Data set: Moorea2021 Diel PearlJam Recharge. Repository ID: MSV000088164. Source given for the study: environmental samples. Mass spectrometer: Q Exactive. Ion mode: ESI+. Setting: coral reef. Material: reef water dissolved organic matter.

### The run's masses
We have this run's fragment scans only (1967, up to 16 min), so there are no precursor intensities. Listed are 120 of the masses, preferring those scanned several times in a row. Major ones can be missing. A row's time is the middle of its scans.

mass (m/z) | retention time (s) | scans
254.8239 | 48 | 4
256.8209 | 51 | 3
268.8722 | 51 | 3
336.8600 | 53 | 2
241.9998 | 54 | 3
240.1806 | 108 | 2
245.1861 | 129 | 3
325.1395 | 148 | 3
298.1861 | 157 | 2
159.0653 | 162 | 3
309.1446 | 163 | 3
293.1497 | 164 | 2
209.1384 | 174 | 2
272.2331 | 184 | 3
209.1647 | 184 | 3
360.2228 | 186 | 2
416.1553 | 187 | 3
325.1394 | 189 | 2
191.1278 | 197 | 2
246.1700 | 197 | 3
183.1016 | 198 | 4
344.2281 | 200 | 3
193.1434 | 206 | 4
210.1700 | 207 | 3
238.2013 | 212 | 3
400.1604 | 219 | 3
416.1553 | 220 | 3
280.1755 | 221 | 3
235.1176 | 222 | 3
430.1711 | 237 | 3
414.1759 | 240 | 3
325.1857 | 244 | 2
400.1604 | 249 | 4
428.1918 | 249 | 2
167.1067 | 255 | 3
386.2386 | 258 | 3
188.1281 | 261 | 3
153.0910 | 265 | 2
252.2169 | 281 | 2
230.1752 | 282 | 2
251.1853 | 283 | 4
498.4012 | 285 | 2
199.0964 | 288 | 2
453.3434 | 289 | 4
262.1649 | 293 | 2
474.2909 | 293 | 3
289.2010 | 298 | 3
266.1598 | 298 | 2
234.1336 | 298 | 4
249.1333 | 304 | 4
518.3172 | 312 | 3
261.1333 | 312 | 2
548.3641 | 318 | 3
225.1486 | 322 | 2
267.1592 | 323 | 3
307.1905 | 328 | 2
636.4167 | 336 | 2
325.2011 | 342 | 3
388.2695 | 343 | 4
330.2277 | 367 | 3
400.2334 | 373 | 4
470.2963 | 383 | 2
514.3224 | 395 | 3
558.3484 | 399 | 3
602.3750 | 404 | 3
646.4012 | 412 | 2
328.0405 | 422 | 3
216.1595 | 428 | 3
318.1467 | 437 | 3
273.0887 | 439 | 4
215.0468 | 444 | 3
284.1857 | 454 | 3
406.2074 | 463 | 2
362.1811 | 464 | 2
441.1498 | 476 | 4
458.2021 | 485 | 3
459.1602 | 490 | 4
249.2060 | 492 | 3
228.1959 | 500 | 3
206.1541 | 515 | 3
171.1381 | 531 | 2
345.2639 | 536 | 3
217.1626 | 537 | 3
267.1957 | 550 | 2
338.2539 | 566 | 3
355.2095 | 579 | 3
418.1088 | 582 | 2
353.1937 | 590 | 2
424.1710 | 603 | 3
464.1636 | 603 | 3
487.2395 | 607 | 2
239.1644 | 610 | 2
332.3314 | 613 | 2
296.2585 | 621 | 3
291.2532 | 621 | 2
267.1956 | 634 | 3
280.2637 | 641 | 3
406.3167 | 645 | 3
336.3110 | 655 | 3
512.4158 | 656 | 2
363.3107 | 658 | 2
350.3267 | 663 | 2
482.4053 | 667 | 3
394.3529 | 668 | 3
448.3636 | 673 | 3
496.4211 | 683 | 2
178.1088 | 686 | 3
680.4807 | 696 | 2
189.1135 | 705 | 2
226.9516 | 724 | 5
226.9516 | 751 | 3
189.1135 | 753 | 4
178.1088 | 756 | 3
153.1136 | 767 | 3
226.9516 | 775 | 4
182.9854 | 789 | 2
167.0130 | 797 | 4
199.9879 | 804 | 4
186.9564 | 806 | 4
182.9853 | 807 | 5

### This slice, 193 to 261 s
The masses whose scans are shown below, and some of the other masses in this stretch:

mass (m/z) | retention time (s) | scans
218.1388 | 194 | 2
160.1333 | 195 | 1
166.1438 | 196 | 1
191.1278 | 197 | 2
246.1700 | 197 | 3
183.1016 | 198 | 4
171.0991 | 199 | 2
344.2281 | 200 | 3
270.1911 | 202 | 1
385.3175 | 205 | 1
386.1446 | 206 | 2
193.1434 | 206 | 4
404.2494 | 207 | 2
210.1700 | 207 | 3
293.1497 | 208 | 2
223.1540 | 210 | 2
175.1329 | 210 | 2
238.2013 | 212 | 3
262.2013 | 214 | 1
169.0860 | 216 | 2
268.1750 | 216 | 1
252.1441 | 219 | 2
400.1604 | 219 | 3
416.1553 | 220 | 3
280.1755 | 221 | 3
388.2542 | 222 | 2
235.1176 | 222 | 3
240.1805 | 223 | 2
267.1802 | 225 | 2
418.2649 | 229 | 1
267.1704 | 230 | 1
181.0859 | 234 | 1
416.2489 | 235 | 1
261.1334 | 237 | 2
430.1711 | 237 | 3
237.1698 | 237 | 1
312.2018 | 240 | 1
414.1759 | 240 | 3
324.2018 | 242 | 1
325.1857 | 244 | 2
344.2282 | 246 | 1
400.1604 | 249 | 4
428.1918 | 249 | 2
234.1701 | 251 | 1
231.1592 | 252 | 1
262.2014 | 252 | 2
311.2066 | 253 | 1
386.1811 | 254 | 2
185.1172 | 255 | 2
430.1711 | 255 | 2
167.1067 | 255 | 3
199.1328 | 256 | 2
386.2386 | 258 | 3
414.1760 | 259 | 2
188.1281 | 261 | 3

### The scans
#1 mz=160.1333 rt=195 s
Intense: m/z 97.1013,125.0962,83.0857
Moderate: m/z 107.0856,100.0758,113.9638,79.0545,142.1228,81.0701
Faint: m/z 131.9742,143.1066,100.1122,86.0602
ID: The ion is C8H18NO2+. Estimated probability 1.00.
Peak assignments:
  79.0545 = C6H7+
  81.0701 = C6H9+
  83.0857 = C6H11+ (loss of C2H7NO2)
  86.0602 = C4H8NO+ (loss of C4H10O)
  97.1013 = C7H13+ (loss of CH5NO2)
  100.0758 = C5H10NO+ (loss of C3H8O)
  100.1122 = C6H14N+ (loss of C2H4O2)
  107.0856 = C8H11+ (loss of 2 H2O + NH3)
  125.0962 = C8H13O+ (loss of H2O + NH3)
  142.1228 = C8H16NO+ (loss of H2O)
  143.1066 = C8H15O2+ (loss of NH3)

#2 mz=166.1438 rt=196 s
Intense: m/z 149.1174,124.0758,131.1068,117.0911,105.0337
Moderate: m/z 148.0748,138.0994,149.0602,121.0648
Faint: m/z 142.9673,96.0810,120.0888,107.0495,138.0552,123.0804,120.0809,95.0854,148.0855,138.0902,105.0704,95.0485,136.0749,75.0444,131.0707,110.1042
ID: C7H20NO3+; most likely C7H16O3 as [M+NH4]+. No structure assigned. Estimated probability 0.90.
Peak assignments:
  95.0854 = C7H11+
  117.0911 = C6H13O2+
  131.1068 = C7H15O2+ (loss of H2O + NH3)
  149.1174 = C7H17O3+ (loss of NH3)

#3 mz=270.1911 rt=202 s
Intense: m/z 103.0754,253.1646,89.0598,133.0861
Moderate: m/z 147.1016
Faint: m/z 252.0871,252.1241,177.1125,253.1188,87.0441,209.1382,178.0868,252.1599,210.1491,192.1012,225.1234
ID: [M+NH4]+ of C11H24O6: 2,5,8,11,14-Pentaoxahexadecan-16-ol, COCCOCCOCCOCCOCCO. Estimated probability 0.93. Class: Organooxygen compounds.
Peak assignments:
  87.0441 = C4H7O2+
  89.0598 = C4H9O2+
  103.0754 = C5H11O2+
  133.0861 = C6H13O3+
  147.1016 = C7H15O3+
  177.1125 = C8H17O4+
  209.1382 = C9H21O5+ (loss of C2H7NO)
  253.1646 = C11H25O6+ (loss of NH3)
Chance of each structure for C11H24O6 [M+NH4]+:
  2,5,8,11,14-Pentaoxahexadecan-16-ol, COCCOCCOCCOCCOCCO: 93%
  not listed: 7%

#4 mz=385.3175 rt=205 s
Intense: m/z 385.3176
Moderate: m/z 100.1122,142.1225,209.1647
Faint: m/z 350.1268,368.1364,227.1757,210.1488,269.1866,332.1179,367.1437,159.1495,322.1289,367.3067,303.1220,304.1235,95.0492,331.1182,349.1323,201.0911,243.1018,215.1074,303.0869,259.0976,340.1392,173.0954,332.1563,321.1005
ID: C20H41N4O3+; most likely C20H40N4O3 as [M+H]+. No structure assigned. Estimated probability 0.91. Class: Carboxylic acids and derivatives.
Peak assignments:
  95.0492 = C6H7O+
  100.1122 = C6H14N+
  142.1225 = C8H16NO+
  159.1495 = C8H19N2O+
  173.0954 = C12H13O+
  201.0911 = C13H13O2+
  209.1647 = C12H21N2O+
  210.1488 = C12H20NO2+
  227.1757 = C12H23N2O2+
  269.1866 = C14H25N2O3+
  367.3067 = C20H39N4O2+ (loss of H2O)
  385.3176 = precursor
Chance of each structure for C20H40N4O3 [M+H]+:
  CC(=O)NCCCCCCNC(=O)CCCCC(=O)NCCCCCCN (in silico): 19%
  not listed: 81%

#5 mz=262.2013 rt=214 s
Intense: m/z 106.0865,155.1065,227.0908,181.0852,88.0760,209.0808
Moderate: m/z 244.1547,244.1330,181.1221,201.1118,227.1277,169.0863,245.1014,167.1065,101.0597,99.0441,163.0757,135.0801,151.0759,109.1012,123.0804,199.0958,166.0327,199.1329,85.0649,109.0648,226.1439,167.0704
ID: Ion formula probably C13H28NO4+.

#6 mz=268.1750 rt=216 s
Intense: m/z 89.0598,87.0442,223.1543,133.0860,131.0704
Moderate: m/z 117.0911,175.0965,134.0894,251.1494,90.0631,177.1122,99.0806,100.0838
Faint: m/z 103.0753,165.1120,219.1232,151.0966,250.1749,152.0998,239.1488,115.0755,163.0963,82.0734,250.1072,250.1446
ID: C11H26NO6+; most likely C11H22O6 as [M+NH4]+. No structure assigned. Estimated probability 0.90.
Peak assignments:
  87.0442 = C4H7O2+
  89.0598 = C4H9O2+
  99.0806 = C6H11O+
  103.0753 = C5H11O2+
  115.0755 = C6H11O2+
  117.0911 = C6H13O2+
  131.0704 = C6H11O3+
  133.0860 = C6H13O3+
  151.0966 = C6H15O4+
  163.0963 = C7H15O4+
  165.1120 = C7H17O4+
  175.0965 = C8H15O4+
  177.1122 = C8H17O4+ (loss of C3H9NO2)
  219.1232 = C10H19O5+
  223.1543 = C10H23O5+ (loss of CH3NO)
  239.1488 = C10H23O6+ (loss of CH3N)
  251.1494 = C11H23O6+ (loss of NH3)

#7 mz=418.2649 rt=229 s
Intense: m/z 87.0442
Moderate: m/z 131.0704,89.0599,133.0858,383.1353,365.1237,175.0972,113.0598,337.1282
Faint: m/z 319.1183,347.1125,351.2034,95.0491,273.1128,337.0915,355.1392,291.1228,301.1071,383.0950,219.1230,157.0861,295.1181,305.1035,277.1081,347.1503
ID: C17H40NO10+; most likely C17H36O10 as [M+NH4]+. No structure assigned. Estimated probability 0.74.
Peak assignments:
  87.0442 = C4H7O2+
  89.0599 = C4H9O2+
  95.0491 = C6H7O+
  113.0598 = C6H9O2+
  131.0704 = C6H11O3+
  133.0858 = C6H13O3+
  175.0972 = C8H15O4+
  219.1230 = C10H19O5+
Chance of each structure for C17H36O10 [M+NH4]+:
  COC(O)COCCOCCOCCOCCOCCOCCOCCO: 26%
  not listed: 74%

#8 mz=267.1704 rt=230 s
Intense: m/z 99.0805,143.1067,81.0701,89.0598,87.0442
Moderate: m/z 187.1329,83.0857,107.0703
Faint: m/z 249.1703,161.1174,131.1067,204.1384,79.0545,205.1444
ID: The ion is C14H23N2O3+. Estimated probability 0.99.
Peak assignments:
  79.0545 = C6H7+
  81.0701 = C6H9+
  83.0857 = C6H11+
  87.0442 = C4H7O2+
  99.0805 = C6H11O+
  107.0703 = C4H11O3+
  131.1067 = C7H15O2+
  143.1067 = C8H15O2+
  161.1174 = C8H17O3+
  187.1329 = C10H19O3+ (loss of C4H4N2)
  204.1384 = C13H18NO+ (loss of CH5NO2)

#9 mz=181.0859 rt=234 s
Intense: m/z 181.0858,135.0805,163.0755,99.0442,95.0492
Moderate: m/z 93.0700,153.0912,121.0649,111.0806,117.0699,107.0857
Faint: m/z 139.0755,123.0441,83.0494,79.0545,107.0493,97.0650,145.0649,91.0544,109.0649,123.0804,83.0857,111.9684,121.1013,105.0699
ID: The ion is C10H13O3+. May be an in-source fragment. Estimated probability 1.00.
Peak assignments:
  79.0545 = C6H7+
  83.0494 = C5H7O+ (loss of C5H6O2)
  83.0857 = C6H11+ (loss of C4H2O3)
  91.0544 = C7H7+ (loss of C3H6O3)
  93.0700 = C7H9+ (loss of C3H4O3)
  95.0492 = C6H7O+ (loss of C4H6O2)
  97.0650 = C6H9O+ (loss of C4H4O2)
  99.0442 = C5H7O2+ (loss of C5H6O)
  107.0493 = C7H7O+ (loss of C3H6O2)
  107.0857 = C8H11+ (loss of C2H2O3)
  109.0649 = C7H9O+ (loss of C3H4O2)
  111.0806 = C7H11O+ (loss of C3H2O2)
  117.0699 = C9H9+ (loss of CH2O2 + H2O)
  121.0649 = C8H9O+ (loss of C2H4O2)
  123.0441 = C7H7O2+ (loss of C3H6O)
  123.0804 = C8H11O+ (loss of C2H2O2)
  135.0805 = C9H11O+ (loss of CH2O2)
  139.0755 = C8H11O2+ (loss of C2H2O)
  145.0649 = C10H9O+ (loss of 2 H2O)
  153.0912 = C9H13O2+ (loss of CO)
  163.0755 = C10H11O2+ (loss of H2O)
  181.0858 = precursor

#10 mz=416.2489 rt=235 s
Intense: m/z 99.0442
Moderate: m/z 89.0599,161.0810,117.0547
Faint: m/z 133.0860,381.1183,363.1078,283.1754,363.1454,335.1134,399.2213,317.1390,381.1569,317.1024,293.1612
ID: C17H38NO10+; most likely C17H34O10 as [M+NH4]+. No structure assigned. Estimated probability 0.98.
Peak assignments:
  89.0599 = C4H9O2+
  99.0442 = C5H7O2+
  117.0547 = C5H9O3+
  133.0860 = C6H13O3+
  161.0810 = C7H13O4+
  283.1754 = C12H27O7+

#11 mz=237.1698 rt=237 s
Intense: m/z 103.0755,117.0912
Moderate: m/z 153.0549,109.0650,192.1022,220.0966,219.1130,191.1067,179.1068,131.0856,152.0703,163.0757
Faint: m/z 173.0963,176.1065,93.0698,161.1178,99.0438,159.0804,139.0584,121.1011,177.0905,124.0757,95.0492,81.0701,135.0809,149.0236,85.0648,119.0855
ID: C11H25O5+; most likely C11H24O5 as [M+H]+. No structure assigned. Estimated probability 0.93. Class: Organooxygen compounds.
Peak assignments:
  81.0701 = C6H9+
  85.0648 = C5H9O+
  93.0698 = C7H9+
  95.0492 = C6H7O+
  99.0438 = C5H7O2+
  103.0755 = C5H11O2+
  109.0650 = C7H9O+
  117.0912 = C6H13O2+
  119.0855 = C9H11+
  121.1011 = C9H13+
  135.0809 = C9H11O+
  161.1178 = C8H17O3+ (loss of C3H8O2)

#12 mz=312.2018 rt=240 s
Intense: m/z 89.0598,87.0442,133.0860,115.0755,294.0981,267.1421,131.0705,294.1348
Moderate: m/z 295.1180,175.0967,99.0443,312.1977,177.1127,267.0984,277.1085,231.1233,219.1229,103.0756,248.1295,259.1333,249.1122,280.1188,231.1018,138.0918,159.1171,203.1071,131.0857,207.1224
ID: The ion is C13H30NO7+. Estimated probability 0.93.
Peak assignments:
  87.0442 = C4H7O2+
  89.0598 = C4H9O2+
  99.0443 = C5H7O2+
  103.0756 = C5H11O2+
  115.0755 = C6H11O2+
  131.0705 = C6H11O3+
  131.0857 = C10H11+
  133.0860 = C6H13O3+
  138.0918 = C8H12NO+
  159.1171 = C12H15+
  177.1127 = C8H17O4+
  207.1224 = C9H19O5+
  219.1229 = C10H19O5+
  231.1233 = C11H19O5+

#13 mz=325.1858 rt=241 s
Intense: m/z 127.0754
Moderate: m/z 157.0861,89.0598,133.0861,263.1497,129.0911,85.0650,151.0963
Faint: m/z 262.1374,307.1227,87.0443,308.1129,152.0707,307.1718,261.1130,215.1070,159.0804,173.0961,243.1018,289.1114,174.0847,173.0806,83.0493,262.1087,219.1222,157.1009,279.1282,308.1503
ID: C14H29O8+; most likely C14H28O8 as [M+H]+. No structure assigned. Estimated probability 0.94.
Peak assignments:
  83.0493 = C5H7O+
  85.0650 = C5H9O+
  87.0443 = C4H7O2+
  89.0598 = C4H9O2+
  127.0754 = C7H11O2+
  129.0911 = C7H13O2+
  133.0861 = C6H13O3+
  151.0963 = C6H15O4+
  157.0861 = C8H13O3+
  157.1009 = C12H13+
  159.0804 = C11H11O+
  173.0806 = C8H13O4+
  173.0961 = C12H13O+
  219.1222 = C10H19O5+
  263.1497 = C12H23O6+ (loss of C2H6O2)

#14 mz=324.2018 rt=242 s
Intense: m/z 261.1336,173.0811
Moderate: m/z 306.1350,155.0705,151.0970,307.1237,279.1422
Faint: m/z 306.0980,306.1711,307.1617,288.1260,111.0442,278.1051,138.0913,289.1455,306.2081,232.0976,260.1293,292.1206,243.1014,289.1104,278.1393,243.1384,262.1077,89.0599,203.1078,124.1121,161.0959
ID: C14H30NO7+; most likely C14H26O7 as [M+NH4]+. No structure assigned. Estimated probability 0.93.
Peak assignments:
  89.0599 = C4H9O2+
  111.0442 = C6H7O2+
  151.0970 = C6H15O4+
  155.0705 = C8H11O3+
  161.0959 = C11H13O+
  173.0811 = C8H13O4+
  261.1336 = C12H21O6+

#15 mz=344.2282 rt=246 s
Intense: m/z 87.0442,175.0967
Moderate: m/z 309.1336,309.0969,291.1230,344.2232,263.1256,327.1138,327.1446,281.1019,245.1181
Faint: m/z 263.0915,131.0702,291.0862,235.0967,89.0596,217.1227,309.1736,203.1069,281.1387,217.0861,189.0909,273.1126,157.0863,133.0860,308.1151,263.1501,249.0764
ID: The ion is C14H34NO8+. This ion alone may not settle the call. Estimated probability 0.94.
Peak assignments:
  87.0442 = C4H7O2+
  89.0596 = C4H9O2+
  131.0702 = C6H11O3+
  133.0860 = C6H13O3+
  157.0863 = C8H13O3+
  175.0967 = C8H15O4+
  189.0909 = C12H13O2+

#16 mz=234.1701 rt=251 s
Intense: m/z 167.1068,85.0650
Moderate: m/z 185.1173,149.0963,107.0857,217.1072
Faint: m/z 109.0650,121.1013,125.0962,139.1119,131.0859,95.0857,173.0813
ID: C11H24NO4+; most likely C11H20O4 as [M+NH4]+. No structure assigned. Estimated probability 0.99.
Peak assignments:
  85.0650 = C5H9O+
  95.0857 = C7H11+
  107.0857 = C8H11+
  109.0650 = C7H9O+
  121.1013 = C9H13+
  125.0962 = C8H13O+
  131.0859 = C10H11+
  139.1119 = C9H15O+
  149.0963 = C10H13O+
  167.1068 = C10H15O2+
  185.1173 = C10H17O3+

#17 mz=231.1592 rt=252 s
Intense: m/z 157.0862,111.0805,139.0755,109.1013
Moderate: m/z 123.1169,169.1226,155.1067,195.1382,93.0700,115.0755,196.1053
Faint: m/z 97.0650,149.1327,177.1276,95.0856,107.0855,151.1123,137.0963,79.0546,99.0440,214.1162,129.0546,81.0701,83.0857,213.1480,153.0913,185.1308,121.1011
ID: C12H23O4+; most likely C12H22O4 as [M+H]+. No structure assigned. Estimated probability 1.00.
Peak assignments:
  79.0546 = C6H7+
  81.0701 = C6H9+
  83.0857 = C6H11+
  93.0700 = C7H9+
  95.0856 = C7H11+
  97.0650 = C6H9O+
  99.0440 = C5H7O2+
  107.0855 = C8H11+
  109.1013 = C8H13+
  111.0805 = C7H11O+
  115.0755 = C6H11O2+
  121.1011 = C9H13+
  123.1169 = C9H15+
  129.0546 = C6H9O3+
  137.0963 = C9H13O+
  149.1327 = C11H17+
  151.1123 = C10H15O+
  153.0913 = C9H13O2+
  155.1067 = C9H15O2+ (loss of C3H8O2)
  157.0862 = C8H13O3+ (loss of C4H10O)
  169.1226 = C10H17O2+ (loss of C2H6O2)
  177.1276 = C12H17O+ (loss of 3 H2O)
  195.1382 = C12H19O2+ (loss of 2 H2O)
  213.1480 = C12H21O3+ (loss of H2O)

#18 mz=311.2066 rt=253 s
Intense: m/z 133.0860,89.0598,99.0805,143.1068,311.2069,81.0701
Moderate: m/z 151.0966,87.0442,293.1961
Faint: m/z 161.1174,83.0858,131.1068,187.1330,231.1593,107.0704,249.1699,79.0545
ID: C14H31O7+; most likely C14H30O7 as [M+H]+. No structure assigned. Estimated probability 0.97.
Peak assignments:
  81.0701 = C6H9+
  83.0858 = C6H11+
  87.0442 = C4H7O2+
  89.0598 = C4H9O2+
  99.0805 = C6H11O+
  107.0704 = C4H11O3+
  131.1068 = C7H15O2+
  133.0860 = C6H13O3+
  143.1068 = C8H15O2+
  151.0966 = C6H15O4+
  161.1174 = C8H17O3+
  231.1593 = C12H23O4+
  249.1699 = C12H25O5+ (loss of C2H6O2)
  293.1961 = C14H29O6+ (loss of H2O)
  311.2069 = precursor

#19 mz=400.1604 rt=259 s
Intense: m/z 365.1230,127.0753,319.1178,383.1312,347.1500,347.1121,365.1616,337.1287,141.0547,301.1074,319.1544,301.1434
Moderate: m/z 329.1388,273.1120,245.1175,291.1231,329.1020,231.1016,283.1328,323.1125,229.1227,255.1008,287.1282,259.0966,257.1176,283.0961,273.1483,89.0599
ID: C18H26NO9+; most likely C18H22O9 as [M+NH4]+. No structure assigned. Estimated probability 0.97.
Peak assignments:
  89.0599 = C4H9O2+
  127.0753 = C7H11O2+
  141.0547 = C7H9O3+
  229.1227 = C15H17O2+
  231.1016 = C14H15O3+
  245.1175 = C15H17O3+
  255.1008 = C16H15O3+
  257.1176 = C16H17O3+
  259.0966 = C15H15O4+
  273.1120 = C16H17O4+
  273.1483 = C17H21O3+
  283.0961 = C17H15O4+
  287.1282 = C17H19O4+
  291.1231 = C16H19O5+
  301.1074 = C17H17O5+
  319.1178 = C17H19O6+
  323.1125 = C16H19O7+ (loss of C2H7NO2)
  329.1020 = C18H17O6+
  337.1287 = C17H21O7+ (loss of CH5NO2)
  347.1121 = C18H19O7+ (loss of 2 H2O + NH3)
  365.1230 = C18H21O8+ (loss of H2O + NH3)

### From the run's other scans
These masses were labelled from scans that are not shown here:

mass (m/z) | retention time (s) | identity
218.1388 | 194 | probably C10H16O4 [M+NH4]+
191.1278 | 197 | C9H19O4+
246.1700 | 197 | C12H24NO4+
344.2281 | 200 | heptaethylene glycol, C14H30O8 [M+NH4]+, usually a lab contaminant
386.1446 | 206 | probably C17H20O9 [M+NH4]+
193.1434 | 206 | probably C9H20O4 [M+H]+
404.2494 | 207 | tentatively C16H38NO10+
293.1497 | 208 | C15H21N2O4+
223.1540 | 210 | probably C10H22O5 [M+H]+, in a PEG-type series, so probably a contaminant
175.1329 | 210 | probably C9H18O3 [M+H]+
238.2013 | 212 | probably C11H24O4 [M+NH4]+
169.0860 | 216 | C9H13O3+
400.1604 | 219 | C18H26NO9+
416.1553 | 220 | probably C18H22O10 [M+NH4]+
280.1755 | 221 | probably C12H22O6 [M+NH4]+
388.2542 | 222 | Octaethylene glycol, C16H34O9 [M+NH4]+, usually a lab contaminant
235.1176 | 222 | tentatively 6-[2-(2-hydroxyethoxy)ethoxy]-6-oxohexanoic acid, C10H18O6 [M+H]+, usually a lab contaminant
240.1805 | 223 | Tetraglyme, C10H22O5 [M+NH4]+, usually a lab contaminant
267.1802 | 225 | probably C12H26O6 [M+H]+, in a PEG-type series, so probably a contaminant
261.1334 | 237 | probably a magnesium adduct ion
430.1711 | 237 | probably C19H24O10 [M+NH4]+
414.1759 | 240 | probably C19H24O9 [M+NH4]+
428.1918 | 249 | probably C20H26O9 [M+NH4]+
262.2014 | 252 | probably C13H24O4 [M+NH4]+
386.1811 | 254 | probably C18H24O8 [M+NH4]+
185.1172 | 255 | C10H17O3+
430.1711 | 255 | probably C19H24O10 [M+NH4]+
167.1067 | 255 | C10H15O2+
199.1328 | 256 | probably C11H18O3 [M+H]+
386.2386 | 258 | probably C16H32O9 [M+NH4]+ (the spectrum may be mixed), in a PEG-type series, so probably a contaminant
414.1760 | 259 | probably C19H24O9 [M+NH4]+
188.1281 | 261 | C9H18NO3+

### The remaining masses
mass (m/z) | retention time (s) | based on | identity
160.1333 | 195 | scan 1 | C8H18NO2+
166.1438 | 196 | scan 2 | probably C7H16O3 [M+NH4]+
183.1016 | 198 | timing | probably [M+H-H2O]+ of the molecule that gives 218.1388 (C10H16O4)
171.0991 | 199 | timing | probably [M+Na]+ of the molecule that gives 166.1438 (C7H16O3)
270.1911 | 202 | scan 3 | 2,5,8,11,14-Pentaoxahexadecan-16-ol, C11H24O6 [M+NH4]+, usually a lab contaminant
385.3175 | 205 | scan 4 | probably C20H40N4O3 [M+H]+
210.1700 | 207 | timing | probably [M+NH4]+ of the molecule that gives 193.1434 (C9H20O4)
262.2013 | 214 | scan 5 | tentatively C13H28NO4+
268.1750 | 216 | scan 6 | probably C11H22O6 [M+NH4]+
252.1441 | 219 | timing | probably [M+NH4]+ of the molecule that gives 235.1176 (C10H18O6), usually a lab contaminant
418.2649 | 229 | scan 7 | probably C17H36O10 [M+NH4]+
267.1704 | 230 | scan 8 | C14H23N2O3+
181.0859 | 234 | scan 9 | C10H13O3+
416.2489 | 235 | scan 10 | probably C17H34O10 [M+NH4]+
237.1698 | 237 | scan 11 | probably C11H24O5 [M+H]+
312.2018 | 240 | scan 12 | C13H30NO7+
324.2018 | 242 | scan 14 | probably C14H26O7 [M+NH4]+
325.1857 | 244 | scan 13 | probably C14H28O8 [M+H]+
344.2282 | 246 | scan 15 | probably C14H34NO8+, in a PEG-type series, so probably a contaminant
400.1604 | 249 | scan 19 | probably C18H22O9 [M+NH4]+
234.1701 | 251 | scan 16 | probably C11H20O4 [M+NH4]+
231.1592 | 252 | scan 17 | probably C12H22O4 [M+H]+
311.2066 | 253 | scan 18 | probably C14H30O7 [M+H]+, in a PEG-type series, so probably a contaminant

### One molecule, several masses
- At 194 s, 2 masses probably come from one molecule, C10H16O4: 218.1388 [M+NH4]+ and 183.1016 [M+H-H2O]+.
- At 196 s, 2 masses probably come from one molecule, C7H16O3: 166.1438 [M+NH4]+ and 171.0991 [M+Na]+.
- At 206 s, 2 masses probably come from one molecule, C9H20O4: 193.1434 [M+H]+ and 210.1700 [M+NH4]+.
- At 222 s, 2 masses probably come from one molecule, tentatively 6-[2-(2-hydroxyethoxy)ethoxy]-6-oxohexanoic acid (C10H18O6), usually a lab contaminant: 235.1176 [M+H]+ and 252.1441 [M+NH4]+.